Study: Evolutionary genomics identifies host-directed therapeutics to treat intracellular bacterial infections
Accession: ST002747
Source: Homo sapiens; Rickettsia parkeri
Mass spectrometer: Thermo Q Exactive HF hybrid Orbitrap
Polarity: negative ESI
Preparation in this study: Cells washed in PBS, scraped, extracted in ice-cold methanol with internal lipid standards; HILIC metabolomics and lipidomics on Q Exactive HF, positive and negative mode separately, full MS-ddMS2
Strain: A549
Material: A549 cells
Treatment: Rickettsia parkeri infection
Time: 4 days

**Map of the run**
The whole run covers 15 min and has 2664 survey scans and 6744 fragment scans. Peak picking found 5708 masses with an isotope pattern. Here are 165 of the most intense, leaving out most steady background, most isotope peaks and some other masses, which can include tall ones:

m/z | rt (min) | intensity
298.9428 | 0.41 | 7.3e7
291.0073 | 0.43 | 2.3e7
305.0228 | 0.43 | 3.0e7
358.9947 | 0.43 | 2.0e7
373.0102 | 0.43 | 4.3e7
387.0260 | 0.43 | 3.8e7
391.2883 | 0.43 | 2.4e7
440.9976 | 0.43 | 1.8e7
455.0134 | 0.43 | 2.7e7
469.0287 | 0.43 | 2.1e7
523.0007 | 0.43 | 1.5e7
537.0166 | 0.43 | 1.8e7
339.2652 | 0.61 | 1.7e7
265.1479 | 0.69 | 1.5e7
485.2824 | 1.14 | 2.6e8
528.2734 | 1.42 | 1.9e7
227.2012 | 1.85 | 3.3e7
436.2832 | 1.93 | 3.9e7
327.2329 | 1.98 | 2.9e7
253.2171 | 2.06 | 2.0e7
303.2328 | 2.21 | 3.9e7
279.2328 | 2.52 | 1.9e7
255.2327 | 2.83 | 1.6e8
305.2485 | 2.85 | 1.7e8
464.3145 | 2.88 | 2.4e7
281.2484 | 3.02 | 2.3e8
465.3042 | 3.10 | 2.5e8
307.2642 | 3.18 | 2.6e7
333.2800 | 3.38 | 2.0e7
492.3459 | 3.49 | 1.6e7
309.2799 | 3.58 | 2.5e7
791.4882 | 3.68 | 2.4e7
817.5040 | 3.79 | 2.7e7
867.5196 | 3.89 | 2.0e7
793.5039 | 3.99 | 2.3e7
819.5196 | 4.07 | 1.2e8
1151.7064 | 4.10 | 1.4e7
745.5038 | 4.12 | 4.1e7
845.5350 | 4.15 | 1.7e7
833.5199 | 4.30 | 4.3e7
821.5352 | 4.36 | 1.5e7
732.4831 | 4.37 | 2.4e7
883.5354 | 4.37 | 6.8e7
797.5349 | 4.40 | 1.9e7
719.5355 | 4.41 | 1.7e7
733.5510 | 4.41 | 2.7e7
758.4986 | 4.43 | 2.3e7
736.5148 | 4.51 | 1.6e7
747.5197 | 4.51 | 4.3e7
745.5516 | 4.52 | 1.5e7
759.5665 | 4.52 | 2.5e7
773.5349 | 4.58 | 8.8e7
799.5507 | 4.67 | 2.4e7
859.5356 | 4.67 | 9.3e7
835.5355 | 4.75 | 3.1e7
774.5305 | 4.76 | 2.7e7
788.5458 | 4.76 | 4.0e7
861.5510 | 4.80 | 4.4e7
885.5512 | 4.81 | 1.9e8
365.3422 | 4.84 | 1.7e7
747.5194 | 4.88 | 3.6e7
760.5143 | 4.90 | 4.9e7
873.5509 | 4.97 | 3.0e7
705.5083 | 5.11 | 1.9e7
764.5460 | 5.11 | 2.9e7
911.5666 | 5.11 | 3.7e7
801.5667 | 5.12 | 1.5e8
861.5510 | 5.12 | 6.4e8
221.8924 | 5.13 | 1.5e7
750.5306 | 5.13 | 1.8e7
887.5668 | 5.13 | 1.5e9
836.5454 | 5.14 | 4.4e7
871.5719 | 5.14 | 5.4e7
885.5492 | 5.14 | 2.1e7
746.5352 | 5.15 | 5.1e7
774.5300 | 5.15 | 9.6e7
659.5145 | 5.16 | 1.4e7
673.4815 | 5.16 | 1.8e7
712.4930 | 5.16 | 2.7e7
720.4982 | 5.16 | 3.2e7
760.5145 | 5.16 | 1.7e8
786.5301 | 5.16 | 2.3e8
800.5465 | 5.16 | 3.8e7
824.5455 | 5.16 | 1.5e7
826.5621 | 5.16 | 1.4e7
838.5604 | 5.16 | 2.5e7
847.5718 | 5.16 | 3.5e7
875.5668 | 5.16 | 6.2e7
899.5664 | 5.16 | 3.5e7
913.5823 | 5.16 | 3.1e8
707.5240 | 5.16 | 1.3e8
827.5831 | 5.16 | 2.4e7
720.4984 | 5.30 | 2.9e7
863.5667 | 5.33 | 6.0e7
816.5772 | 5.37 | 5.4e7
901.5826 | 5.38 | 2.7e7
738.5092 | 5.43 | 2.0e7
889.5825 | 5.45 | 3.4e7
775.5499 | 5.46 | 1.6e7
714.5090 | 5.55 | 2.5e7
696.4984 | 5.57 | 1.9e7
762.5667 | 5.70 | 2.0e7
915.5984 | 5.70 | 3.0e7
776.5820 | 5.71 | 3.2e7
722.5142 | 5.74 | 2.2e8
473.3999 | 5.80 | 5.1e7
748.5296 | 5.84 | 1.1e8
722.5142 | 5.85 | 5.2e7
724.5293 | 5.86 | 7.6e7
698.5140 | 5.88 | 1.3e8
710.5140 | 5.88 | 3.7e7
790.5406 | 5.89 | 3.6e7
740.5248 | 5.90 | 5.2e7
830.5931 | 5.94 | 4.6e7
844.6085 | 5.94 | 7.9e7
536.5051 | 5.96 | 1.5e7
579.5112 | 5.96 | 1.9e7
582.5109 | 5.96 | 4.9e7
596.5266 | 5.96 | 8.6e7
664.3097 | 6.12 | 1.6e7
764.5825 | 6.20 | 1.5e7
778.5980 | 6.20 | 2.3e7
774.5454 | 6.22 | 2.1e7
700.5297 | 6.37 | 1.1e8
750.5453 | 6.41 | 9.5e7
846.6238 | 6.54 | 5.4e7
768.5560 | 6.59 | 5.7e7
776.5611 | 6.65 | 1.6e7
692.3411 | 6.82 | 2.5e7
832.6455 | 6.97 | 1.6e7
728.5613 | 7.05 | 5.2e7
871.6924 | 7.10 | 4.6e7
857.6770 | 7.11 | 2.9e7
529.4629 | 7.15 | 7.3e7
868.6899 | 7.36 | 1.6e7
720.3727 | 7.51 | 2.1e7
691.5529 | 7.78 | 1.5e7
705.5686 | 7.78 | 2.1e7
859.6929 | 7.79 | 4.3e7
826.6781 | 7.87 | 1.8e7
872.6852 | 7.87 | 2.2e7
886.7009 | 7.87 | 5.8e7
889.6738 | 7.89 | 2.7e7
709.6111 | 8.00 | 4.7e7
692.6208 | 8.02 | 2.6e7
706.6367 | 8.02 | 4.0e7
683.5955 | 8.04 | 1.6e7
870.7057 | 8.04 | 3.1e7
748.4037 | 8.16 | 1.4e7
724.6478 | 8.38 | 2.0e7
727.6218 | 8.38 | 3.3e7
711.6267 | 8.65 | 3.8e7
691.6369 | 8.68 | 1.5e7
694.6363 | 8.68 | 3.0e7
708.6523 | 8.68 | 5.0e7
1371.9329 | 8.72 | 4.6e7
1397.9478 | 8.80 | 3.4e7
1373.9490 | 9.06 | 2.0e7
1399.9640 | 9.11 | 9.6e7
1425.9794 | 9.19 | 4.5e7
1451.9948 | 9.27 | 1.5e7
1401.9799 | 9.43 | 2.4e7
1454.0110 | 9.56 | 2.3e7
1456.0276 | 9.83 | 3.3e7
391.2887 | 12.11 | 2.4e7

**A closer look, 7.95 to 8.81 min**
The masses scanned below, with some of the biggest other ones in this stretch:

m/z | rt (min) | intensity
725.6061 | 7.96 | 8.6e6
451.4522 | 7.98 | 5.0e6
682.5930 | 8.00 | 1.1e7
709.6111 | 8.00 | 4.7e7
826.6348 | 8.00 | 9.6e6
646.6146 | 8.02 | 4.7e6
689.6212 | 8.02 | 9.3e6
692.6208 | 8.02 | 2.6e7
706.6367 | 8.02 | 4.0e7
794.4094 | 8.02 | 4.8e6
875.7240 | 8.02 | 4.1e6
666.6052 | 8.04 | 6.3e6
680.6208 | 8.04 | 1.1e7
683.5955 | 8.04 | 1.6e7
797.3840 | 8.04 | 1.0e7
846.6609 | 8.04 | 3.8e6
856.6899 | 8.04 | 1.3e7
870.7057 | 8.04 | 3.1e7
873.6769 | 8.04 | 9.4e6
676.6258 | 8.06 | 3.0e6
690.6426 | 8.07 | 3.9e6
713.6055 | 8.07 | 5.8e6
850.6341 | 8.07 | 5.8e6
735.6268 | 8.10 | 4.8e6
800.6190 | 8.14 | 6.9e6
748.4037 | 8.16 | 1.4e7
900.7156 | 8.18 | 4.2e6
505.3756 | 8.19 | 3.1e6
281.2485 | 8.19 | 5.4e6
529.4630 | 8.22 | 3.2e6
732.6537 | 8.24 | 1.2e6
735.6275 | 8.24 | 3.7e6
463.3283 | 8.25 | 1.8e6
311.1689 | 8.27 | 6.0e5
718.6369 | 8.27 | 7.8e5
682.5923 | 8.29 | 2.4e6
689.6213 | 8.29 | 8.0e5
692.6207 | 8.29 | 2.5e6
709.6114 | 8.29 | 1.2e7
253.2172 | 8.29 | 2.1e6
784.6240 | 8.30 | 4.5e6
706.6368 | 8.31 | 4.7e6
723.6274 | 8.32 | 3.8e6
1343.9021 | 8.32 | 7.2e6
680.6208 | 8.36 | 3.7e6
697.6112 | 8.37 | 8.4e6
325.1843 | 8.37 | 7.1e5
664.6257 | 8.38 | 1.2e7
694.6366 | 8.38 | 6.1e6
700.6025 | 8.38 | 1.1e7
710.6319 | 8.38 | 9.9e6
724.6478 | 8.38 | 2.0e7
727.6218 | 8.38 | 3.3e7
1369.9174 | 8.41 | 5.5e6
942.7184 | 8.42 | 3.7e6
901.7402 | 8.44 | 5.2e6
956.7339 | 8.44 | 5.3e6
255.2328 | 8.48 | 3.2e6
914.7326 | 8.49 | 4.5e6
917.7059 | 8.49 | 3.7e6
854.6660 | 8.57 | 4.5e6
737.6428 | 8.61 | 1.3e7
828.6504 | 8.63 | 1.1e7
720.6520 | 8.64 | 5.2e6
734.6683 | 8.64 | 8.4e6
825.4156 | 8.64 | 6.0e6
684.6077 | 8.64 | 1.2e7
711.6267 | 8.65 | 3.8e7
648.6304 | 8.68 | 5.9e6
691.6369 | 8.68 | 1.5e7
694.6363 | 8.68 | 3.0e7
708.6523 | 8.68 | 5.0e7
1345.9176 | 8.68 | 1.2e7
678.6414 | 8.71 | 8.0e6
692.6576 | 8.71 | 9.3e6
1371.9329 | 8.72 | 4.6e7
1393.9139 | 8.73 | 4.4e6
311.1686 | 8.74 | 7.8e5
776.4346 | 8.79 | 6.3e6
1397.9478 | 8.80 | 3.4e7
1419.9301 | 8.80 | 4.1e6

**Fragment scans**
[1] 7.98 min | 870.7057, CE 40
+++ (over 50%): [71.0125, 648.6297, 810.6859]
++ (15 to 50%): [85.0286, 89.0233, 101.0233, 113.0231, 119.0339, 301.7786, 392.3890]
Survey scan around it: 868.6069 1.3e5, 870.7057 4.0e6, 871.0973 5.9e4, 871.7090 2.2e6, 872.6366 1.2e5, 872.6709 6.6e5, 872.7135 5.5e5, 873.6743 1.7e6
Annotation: Tentative composition C50H96NO10-. A better scan would help confirm this.

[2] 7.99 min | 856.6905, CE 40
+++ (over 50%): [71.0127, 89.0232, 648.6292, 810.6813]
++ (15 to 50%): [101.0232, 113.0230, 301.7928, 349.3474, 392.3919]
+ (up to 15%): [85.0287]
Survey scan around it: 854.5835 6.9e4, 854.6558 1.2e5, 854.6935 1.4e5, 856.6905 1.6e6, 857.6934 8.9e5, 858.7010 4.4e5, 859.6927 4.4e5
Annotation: Elutes with scan 1, and together they fit one molecule, C48H93NO8, as [M+CH3COO]- there and [M+HCOO]- here. The ion is then C49H94NO10-.

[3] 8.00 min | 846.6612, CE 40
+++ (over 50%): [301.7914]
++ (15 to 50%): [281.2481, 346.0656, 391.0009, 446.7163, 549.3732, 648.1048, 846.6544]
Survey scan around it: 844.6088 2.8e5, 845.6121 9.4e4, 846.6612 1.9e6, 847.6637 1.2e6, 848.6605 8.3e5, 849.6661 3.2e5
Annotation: Comes out with scan 1, and the two masses fit one molecule, C48H93NO8, as [M+CH3COO]- there and [M+Cl]- here. So this ion is probably C48H93ClNO8-.

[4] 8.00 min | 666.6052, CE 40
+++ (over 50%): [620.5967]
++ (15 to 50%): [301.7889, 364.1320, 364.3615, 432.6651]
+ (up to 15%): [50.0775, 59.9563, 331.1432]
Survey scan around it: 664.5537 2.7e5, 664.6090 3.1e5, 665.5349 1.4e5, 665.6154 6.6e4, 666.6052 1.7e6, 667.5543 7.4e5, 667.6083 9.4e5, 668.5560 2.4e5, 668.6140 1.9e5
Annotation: Composition C41H80NO5-; not identified further.

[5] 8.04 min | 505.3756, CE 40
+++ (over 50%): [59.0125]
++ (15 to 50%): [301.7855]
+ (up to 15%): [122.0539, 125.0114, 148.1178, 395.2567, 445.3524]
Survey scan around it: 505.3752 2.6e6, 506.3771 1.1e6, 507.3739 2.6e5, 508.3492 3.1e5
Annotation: Tentative composition C27H53O8-. A better scan would help confirm this.

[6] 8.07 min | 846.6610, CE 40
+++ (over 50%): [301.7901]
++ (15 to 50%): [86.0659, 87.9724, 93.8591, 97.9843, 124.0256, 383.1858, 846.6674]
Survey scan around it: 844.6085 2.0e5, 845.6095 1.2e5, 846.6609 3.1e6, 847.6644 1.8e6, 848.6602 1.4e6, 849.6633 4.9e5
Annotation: Appears at about the same time as scan 1, and the two masses fit one molecule, C48H93NO8, as [M+CH3COO]- there and [M+Cl]- here. That would make the ion C48H93ClNO8-.

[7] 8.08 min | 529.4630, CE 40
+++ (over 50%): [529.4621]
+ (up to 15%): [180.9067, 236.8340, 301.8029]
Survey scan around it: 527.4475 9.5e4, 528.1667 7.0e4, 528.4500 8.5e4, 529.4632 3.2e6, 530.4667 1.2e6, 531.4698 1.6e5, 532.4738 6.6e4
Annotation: Tentative composition C35H61O3-. A better scan would help confirm this.

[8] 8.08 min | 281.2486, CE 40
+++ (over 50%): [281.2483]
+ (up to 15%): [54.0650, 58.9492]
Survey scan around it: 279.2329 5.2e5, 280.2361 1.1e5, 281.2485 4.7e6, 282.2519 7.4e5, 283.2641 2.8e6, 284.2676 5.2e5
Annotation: Tentative composition C18H33O2-. A better scan would help confirm this.

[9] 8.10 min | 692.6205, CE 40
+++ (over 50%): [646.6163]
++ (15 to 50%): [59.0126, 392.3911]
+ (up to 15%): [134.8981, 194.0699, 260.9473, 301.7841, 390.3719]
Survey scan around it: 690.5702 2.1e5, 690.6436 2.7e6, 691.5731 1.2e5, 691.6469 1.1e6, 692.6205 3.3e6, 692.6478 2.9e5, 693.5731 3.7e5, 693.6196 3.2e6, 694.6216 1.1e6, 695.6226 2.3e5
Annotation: Composition C43H82NO5-; not identified further.

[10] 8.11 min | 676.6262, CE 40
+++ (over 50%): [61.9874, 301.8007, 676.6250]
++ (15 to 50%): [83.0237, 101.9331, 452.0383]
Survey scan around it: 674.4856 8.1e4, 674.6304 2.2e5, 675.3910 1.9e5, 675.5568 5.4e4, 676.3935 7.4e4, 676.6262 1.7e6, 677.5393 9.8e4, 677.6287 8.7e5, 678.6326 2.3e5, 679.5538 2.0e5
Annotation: Likely inorganic or metal-containing ion.

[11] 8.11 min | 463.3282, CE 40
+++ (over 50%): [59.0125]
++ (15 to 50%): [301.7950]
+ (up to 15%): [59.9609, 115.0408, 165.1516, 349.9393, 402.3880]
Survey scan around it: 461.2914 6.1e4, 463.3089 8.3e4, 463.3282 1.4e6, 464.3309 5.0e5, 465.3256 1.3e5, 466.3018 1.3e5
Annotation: Tentative composition C24H47O8-. A better scan would help confirm this.

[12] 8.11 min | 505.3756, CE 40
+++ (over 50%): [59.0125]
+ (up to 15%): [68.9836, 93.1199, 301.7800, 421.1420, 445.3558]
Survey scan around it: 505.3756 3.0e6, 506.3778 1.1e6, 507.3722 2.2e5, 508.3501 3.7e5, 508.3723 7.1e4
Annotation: Tentative composition C27H53O8-. A better scan would help confirm this.

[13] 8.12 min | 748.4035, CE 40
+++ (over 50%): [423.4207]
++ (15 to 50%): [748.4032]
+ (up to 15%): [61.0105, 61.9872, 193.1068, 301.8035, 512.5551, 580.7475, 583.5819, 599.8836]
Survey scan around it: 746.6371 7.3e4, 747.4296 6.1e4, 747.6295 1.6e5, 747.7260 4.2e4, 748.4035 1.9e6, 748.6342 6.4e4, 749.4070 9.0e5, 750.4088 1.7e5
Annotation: Candidate ion formulas, none certain: C38H58N3O12-, score 0.19. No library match.

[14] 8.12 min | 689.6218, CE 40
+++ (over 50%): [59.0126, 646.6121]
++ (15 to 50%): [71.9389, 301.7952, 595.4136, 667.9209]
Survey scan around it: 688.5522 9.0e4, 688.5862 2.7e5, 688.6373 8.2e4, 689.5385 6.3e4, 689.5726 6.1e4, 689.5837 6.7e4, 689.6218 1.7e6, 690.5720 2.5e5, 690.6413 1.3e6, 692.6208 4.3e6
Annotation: Likely inorganic or metal-containing ion.

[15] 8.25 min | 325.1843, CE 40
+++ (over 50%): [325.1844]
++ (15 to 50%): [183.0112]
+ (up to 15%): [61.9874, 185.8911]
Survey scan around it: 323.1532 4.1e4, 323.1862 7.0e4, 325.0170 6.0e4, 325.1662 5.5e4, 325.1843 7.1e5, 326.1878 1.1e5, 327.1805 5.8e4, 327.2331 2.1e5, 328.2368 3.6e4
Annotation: Tentative composition C18H29O3S-.
Peak assignments:
- 183.0112 C8H7O3S-
- 325.1844 C18H29O3S- precursor

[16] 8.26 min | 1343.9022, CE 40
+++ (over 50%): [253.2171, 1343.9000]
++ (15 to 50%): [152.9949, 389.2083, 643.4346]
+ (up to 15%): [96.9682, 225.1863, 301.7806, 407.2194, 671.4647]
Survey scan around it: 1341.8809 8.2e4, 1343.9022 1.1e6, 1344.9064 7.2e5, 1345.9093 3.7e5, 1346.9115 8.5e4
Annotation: Ion C73H133O17P2-, likely [M-H]- of C73H134O17P2; structure open. Class: Glycerophospholipids.
Peak assignments:
- 152.9949 C3H6O5P-
- 253.2171 C16H29O2-
- 389.2083 C19H34O6P-
- 407.2194 C19H36O7P-
- 1343.9000 C73H133O17P2- precursor

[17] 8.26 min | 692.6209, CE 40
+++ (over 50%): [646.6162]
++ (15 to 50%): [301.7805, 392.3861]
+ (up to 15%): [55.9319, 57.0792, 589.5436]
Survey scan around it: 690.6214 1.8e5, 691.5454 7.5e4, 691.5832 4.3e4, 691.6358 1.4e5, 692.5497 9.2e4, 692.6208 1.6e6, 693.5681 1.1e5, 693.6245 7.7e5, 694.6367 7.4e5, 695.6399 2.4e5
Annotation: Composition C43H82NO5-; not identified further.

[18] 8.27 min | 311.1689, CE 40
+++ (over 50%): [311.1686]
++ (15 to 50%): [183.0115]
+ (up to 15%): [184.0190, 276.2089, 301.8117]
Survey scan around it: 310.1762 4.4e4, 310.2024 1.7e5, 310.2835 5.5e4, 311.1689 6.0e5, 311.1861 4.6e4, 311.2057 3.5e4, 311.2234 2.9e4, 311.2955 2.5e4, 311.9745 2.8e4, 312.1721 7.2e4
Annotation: Ion C17H27O3S-, likely [M-H]- of C17H28O3S; structure open.
Peak assignments:
- 183.0115 C8H7O3S-
- 311.1686 C17H27O3S- precursor
Possible structures for C17H28O3S [M-H]- (probability):
- 4-undecan-3-ylbenzenesulfonic acid, CCCCCCCCC(CC)c1ccc(S(=O)(=O)O)cc1: 0.35
- 4-undecylbenzenesulfonic acid, CCCCCCCCCCCc1ccc(S(=O)(=O)O)cc1: 0.08
- C11-LAS, CCCCCCC(CCCC)c1ccc(S(=O)(=O)O)cc1: 0.03
- none of these: 0.54

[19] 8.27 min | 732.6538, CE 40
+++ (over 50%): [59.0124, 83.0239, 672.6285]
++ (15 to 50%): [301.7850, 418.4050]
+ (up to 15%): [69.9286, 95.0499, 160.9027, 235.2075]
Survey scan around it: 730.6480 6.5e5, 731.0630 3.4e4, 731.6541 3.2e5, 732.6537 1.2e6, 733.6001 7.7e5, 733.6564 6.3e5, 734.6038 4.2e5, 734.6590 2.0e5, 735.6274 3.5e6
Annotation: Tentative composition C46H86NO5-.

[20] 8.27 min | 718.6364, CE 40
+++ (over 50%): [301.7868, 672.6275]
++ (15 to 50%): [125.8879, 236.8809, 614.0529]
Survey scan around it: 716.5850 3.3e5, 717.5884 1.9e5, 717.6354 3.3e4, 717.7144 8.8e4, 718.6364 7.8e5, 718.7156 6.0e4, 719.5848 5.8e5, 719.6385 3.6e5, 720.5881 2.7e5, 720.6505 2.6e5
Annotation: Appears at about the same time as scan 19, and together they fit one molecule, C44H83NO3, as [M+CH3COO]- there and [M+HCOO]- here. The ion is then C45H84NO5-.

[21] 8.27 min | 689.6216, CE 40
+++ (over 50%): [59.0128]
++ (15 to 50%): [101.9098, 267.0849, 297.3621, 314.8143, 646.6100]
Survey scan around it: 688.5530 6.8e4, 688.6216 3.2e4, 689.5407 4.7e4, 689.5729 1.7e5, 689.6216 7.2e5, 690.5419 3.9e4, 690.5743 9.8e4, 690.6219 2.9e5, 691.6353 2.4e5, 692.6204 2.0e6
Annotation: Likely inorganic or metal-containing ion. A better scan would help confirm this.

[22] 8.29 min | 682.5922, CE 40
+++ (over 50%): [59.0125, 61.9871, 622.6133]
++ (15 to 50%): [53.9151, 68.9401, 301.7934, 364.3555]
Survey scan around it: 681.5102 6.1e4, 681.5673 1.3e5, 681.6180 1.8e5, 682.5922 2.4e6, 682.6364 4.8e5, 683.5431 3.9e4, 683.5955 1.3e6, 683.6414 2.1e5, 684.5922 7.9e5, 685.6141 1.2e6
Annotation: Comes out with scan 17, and together they fit one molecule, C42H81NO3, as [M+HCOO]- there and [M+Cl]- here. Without that clue: Likely inorganic or metal-containing ion.

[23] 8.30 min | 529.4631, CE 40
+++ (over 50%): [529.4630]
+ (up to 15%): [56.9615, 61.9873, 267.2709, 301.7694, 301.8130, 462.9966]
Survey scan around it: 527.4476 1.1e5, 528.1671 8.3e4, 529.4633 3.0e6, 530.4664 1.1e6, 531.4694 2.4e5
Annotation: Tentative composition C35H61O3-. A better scan would help confirm this.

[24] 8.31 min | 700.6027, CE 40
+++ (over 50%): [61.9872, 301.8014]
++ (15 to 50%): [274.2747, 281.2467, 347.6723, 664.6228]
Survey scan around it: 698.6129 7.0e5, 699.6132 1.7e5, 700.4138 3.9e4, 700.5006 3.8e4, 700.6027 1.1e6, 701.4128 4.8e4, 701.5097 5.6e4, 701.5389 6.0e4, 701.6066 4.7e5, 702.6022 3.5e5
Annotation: Composition C42H83ClNO4-; not identified further. This ion alone may not settle the call.

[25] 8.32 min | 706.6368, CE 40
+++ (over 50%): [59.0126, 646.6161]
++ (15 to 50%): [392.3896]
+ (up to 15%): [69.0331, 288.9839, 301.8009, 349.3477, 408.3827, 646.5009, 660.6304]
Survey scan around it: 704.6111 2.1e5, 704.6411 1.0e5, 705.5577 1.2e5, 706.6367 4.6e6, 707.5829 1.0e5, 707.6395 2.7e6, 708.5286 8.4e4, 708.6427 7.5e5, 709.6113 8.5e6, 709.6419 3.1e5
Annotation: Comes out with scan 17, and the two masses fit one molecule, C42H81NO3, as [M+HCOO]- there and [M+CH3COO]- here. So this ion is probably C44H84NO5-.

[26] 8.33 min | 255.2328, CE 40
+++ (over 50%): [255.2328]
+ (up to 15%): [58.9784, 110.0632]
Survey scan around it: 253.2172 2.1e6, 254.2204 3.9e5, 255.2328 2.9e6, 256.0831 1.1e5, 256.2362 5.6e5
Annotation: Tentative composition C16H31O2-. A better scan would help confirm this.

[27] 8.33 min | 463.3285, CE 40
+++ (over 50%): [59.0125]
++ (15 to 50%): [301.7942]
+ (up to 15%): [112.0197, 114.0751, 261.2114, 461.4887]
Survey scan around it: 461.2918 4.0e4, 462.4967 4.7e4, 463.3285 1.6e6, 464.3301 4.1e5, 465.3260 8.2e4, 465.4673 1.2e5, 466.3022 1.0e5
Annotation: Tentative composition C24H47O8-. A better scan would help confirm this.

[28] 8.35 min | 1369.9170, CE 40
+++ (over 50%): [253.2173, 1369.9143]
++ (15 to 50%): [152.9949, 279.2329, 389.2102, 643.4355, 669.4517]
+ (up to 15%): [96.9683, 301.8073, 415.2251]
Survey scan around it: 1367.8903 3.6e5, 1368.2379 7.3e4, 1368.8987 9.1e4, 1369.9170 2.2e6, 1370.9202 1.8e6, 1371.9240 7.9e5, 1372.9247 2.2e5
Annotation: Ion C75H135O17P2-, likely [M-H]- of C75H136O17P2; structure open. Class: Glycerophospholipids.
Peak assignments:
- 152.9949 C3H6O5P-
- 253.2173 C16H29O2-
- 279.2329 C18H31O2-
- 389.2102 C19H34O6P-
- 415.2251 C21H36O6P-
- 1369.9143 C75H135O17P2- precursor

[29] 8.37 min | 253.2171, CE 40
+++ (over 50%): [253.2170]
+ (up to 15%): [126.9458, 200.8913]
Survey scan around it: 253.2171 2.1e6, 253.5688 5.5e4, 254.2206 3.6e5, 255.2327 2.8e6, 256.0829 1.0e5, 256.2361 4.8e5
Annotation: Tentative composition C16H29O2-. A better scan would help confirm this.

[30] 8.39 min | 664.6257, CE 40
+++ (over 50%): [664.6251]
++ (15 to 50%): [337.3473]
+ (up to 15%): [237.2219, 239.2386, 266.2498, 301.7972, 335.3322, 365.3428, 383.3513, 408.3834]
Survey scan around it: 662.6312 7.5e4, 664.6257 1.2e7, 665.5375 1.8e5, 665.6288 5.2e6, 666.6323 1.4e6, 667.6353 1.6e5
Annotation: Comes out with scan 24, and together they fit one molecule, C42H83NO4, as [M+Cl]- there and [M-H]- here. So this ion is probably C42H82NO4-.
Peak assignments:
- 237.2219 C16H29O-
- 239.2386 C16H31O-
- 335.3322 C23H43O-
- 337.3473 C23H45O-
- 365.3428 C24H45O2-
- 383.3513 C24H47O3-
- 408.3834 C26H50NO2-
- 664.6251 C42H82NO4- precursor

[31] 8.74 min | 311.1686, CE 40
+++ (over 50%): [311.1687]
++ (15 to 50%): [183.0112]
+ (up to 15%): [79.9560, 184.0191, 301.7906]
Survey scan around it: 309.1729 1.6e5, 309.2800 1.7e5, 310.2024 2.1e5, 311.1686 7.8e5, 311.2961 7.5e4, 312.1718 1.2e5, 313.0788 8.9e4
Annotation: Ion C17H27O3S-, likely [M-H]- of C17H28O3S; structure open. Class: Benzene and substituted derivatives.
Peak assignments:
- 183.0112 C8H7O3S-
- 311.1687 C17H27O3S- precursor
Possible structures for C17H28O3S [M-H]- (probability):
- 4-undecan-3-ylbenzenesulfonic acid, CCCCCCCCC(CC)c1ccc(S(=O)(=O)O)cc1: 0.13
- 4-undecan-6-ylbenzenesulfonic acid, CCCCCC(CCCCC)c1ccc(S(=O)(=O)O)cc1: 0.11
- C11-LAS, CCCCCCC(CCCC)c1ccc(S(=O)(=O)O)cc1: 0.07
- 4-undecan-2-ylbenzenesulfonic acid, CCCCCCCCCC(C)c1ccc(S(=O)(=O)O)cc1: 0.07
- none of these: 0.62

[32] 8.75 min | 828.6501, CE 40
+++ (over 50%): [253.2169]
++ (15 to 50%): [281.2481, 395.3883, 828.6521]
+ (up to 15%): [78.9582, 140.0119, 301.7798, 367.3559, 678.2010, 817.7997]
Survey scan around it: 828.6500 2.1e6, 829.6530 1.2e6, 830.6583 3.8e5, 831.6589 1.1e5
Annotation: Level 3: PE 16:1_26:0 | C47H92NO8P | [M-H]-.
Peak assignments:
- 78.9582 O3P-
- 140.0119 C2H7NO4P-
- 253.2169 C16H29O2-
- 281.2481 C18H33O2-
- 395.3883 C26H51O2-
- 828.6521 C47H91NO8P- precursor

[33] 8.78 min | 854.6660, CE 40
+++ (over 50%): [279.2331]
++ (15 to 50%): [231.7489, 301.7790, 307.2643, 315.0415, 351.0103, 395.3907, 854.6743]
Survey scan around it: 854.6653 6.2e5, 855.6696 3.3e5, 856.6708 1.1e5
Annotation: Composition C49H93NO8P-; not identified further. Class: Glycerophospholipids.
Peak assignments:
- 279.2331 C18H31O2-
- 307.2643 C20H35O2-

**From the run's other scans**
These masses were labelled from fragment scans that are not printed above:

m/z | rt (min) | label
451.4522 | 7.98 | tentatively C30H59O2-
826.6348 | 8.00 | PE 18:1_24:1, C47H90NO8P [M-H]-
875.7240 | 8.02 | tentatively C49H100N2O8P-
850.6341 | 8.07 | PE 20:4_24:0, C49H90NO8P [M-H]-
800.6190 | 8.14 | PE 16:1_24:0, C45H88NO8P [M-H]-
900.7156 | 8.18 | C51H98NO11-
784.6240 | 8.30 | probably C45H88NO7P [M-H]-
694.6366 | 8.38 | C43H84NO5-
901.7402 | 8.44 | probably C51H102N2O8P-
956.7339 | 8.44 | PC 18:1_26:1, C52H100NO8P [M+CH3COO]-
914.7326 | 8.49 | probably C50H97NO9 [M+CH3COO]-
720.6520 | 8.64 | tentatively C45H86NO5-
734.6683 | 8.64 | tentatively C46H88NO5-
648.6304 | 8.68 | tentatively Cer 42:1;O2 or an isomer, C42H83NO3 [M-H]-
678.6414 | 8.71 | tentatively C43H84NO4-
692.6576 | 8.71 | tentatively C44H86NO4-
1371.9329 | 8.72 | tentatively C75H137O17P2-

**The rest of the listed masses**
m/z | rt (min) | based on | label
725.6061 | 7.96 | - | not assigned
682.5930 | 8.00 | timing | probably [M+Cl]- of the molecule that gives 692.6208 (C42H81NO3)
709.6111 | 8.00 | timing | probably [M+NO3]- of the molecule that gives 692.6208 (C42H81NO3)
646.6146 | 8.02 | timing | probably [M-H]- of the molecule that gives 692.6208 (C42H81NO3)
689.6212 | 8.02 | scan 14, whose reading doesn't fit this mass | not assigned
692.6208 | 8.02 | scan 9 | probably C43H82NO5-, which with 646.6146, 706.6367, 682.5930 and 709.6111 fits [M+HCOO]- of C42H81NO3
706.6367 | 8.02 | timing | probably [M+CH3COO]- of the molecule that gives 692.6208 (C42H81NO3)
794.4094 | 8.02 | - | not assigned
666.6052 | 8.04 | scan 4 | probably C41H80NO5-, which with 680.6208 and 683.5955 fits [M+HCOO]- of C40H79NO3
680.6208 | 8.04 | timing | probably [M+CH3COO]- of the molecule that gives 666.6052 (C40H79NO3)
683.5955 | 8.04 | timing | probably [M+NO3]- of the molecule that gives 666.6052 (C40H79NO3)
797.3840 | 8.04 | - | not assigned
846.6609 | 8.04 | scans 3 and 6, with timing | probably [M+Cl]- of the molecule that gives 870.7057 (tentatively C48H93NO8)
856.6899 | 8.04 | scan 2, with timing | probably [M+HCOO]- of the molecule that gives 870.7057 (tentatively C48H93NO8)
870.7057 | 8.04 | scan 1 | tentatively C50H96NO10-, which with 856.6899, 846.6609 and 873.6769 fits [M+CH3COO]- of C48H93NO8
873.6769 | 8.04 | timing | probably [M+NO3]- of the molecule that gives 870.7057 (tentatively C48H93NO8)
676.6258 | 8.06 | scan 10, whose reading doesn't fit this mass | not assigned
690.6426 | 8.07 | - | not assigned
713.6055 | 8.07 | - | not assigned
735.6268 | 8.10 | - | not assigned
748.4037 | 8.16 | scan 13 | not assigned
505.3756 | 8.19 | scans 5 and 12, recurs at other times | tentatively C27H53O8- (perhaps background, or a peak's tail)
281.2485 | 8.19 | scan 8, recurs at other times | tentatively C18H33O2- (perhaps background, or a peak's tail)
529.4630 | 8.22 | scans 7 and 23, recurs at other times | tentatively C35H61O3- (perhaps background, or a peak's tail)
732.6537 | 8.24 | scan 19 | tentatively C46H86NO5-, which with 718.6369 and 735.6275 fits [M+CH3COO]- of C44H83NO3
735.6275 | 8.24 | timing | probably [M+NO3]- of the molecule that gives 732.6537 (tentatively C44H83NO3)
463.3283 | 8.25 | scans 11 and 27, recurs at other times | tentatively C24H47O8- (perhaps background, or a peak's tail)
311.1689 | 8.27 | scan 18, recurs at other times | probably C17H28O3S [M-H]- (perhaps background, or a peak's tail)
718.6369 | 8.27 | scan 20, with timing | probably [M+HCOO]- of the molecule that gives 732.6537 (tentatively C44H83NO3)
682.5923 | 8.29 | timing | probably [M+Cl]- of the molecule that gives 706.6368 (C42H81NO3)
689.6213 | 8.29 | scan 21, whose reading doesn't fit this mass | not assigned
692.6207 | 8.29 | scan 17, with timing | probably [M+HCOO]- of the molecule that gives 706.6368 (C42H81NO3)
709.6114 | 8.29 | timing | probably [M+NO3]- of the molecule that gives 706.6368 (C42H81NO3)
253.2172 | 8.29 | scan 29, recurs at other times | tentatively C16H29O2- (perhaps background, or a peak's tail)
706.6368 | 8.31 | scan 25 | probably C44H84NO5-, which with 692.6207, 682.5923 and 709.6114 fits [M+CH3COO]- of C42H81NO3
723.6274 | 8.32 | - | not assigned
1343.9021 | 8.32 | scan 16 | probably C73H134O17P2 [M-H]-
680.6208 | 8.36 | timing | probably [M+HCOO]- of the molecule that gives 694.6366 (C41H81NO3)
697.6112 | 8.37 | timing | probably [M+NO3]- of the molecule that gives 694.6366 (C41H81NO3)
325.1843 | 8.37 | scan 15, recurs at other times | tentatively C18H29O3S- (perhaps background, or a peak's tail)
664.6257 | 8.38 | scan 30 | probably C42H83NO4 [M-H]-
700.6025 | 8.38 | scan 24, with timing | probably [M+Cl]- of the molecule that gives 664.6257 (C42H83NO4)
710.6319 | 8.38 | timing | probably [M+HCOO]- of the molecule that gives 664.6257 (C42H83NO4)
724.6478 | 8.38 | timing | probably [M+CH3COO]- of the molecule that gives 664.6257 (C42H83NO4)
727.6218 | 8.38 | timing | probably [M+NO3]- of the molecule that gives 664.6257 (C42H83NO4)
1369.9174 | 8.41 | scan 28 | probably C75H136O17P2 [M-H]-
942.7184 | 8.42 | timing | probably [M+HCOO]- of the molecule that gives 956.7339 (PC 18:1_26:1)
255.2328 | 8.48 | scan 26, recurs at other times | tentatively C16H31O2- (perhaps background, or a peak's tail)
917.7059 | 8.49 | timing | probably [M+NO3]- of the molecule that gives 914.7326 (C50H97NO9)
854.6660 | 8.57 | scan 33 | C49H93NO8P-
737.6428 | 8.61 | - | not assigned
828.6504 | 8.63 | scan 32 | PE 16:1_26:0, C47H92NO8P [M-H]-
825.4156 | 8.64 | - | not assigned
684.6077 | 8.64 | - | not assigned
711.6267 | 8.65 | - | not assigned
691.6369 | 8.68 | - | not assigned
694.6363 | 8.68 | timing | probably [M+HCOO]- of the molecule that gives 648.6304 (tentatively Cer 42:1;O2 or an isomer)
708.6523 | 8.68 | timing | probably [M+CH3COO]- of the molecule that gives 648.6304 (tentatively Cer 42:1;O2 or an isomer)
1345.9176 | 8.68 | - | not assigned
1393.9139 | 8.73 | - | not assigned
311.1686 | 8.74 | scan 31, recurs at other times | probably C17H28O3S [M-H]- (perhaps background, or a peak's tail)
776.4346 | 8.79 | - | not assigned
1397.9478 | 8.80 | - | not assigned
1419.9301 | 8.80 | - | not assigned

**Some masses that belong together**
- At 8.02 min, 5 masses probably come from one molecule, C42H81NO3: 692.6208 [M+HCOO]-, 646.6146 [M-H]-, 706.6367 [M+CH3COO]-, 682.5930 [M+Cl]- and 709.6111 [M+NO3]-.
- At 8.04 min, 4 masses probably come from one molecule, C48H93NO8: 870.7057 [M+CH3COO]-, 856.6899 [M+HCOO]-, 846.6609 [M+Cl]- and 873.6769 [M+NO3]-.
- At 8.04 min, 3 masses probably come from one molecule, C40H79NO3: 666.6052 [M+HCOO]-, 680.6208 [M+CH3COO]- and 683.5955 [M+NO3]-.
- At 8.24 min, 3 masses probably come from one molecule, C44H83NO3: 732.6537 [M+CH3COO]-, 718.6369 [M+HCOO]- and 735.6275 [M+NO3]-.
- At 8.31 min, 4 masses probably come from one molecule, C42H81NO3: 706.6368 [M+CH3COO]-, 692.6207 [M+HCOO]-, 682.5923 [M+Cl]- and 709.6114 [M+NO3]-.
- At 8.38 min, 5 masses probably come from one molecule, C42H83NO4: 664.6257 [M-H]-, 710.6319 [M+HCOO]-, 724.6478 [M+CH3COO]-, 700.6025 [M+Cl]- and 727.6218 [M+NO3]-.
- At 8.38 min, 3 masses probably come from one molecule, C41H81NO3: 694.6366 [M+CH3COO]-, 680.6208 [M+HCOO]- and 697.6112 [M+NO3]-.
- At 8.44 min, 2 masses probably come from one molecule, PC 18:1_26:1 (C52H100NO8P): 956.7339 [M+CH3COO]- and 942.7184 [M+HCOO]-.
- At 8.49 min, 2 masses probably come from one molecule, C50H97NO9: 914.7326 [M+CH3COO]- and 917.7059 [M+NO3]-.
- At 8.68 min, 3 masses probably come from one molecule, tentatively Cer 42:1;O2 or an isomer (C42H83NO3): 648.6304 [M-H]-, 694.6363 [M+HCOO]- and 708.6523 [M+CH3COO]-.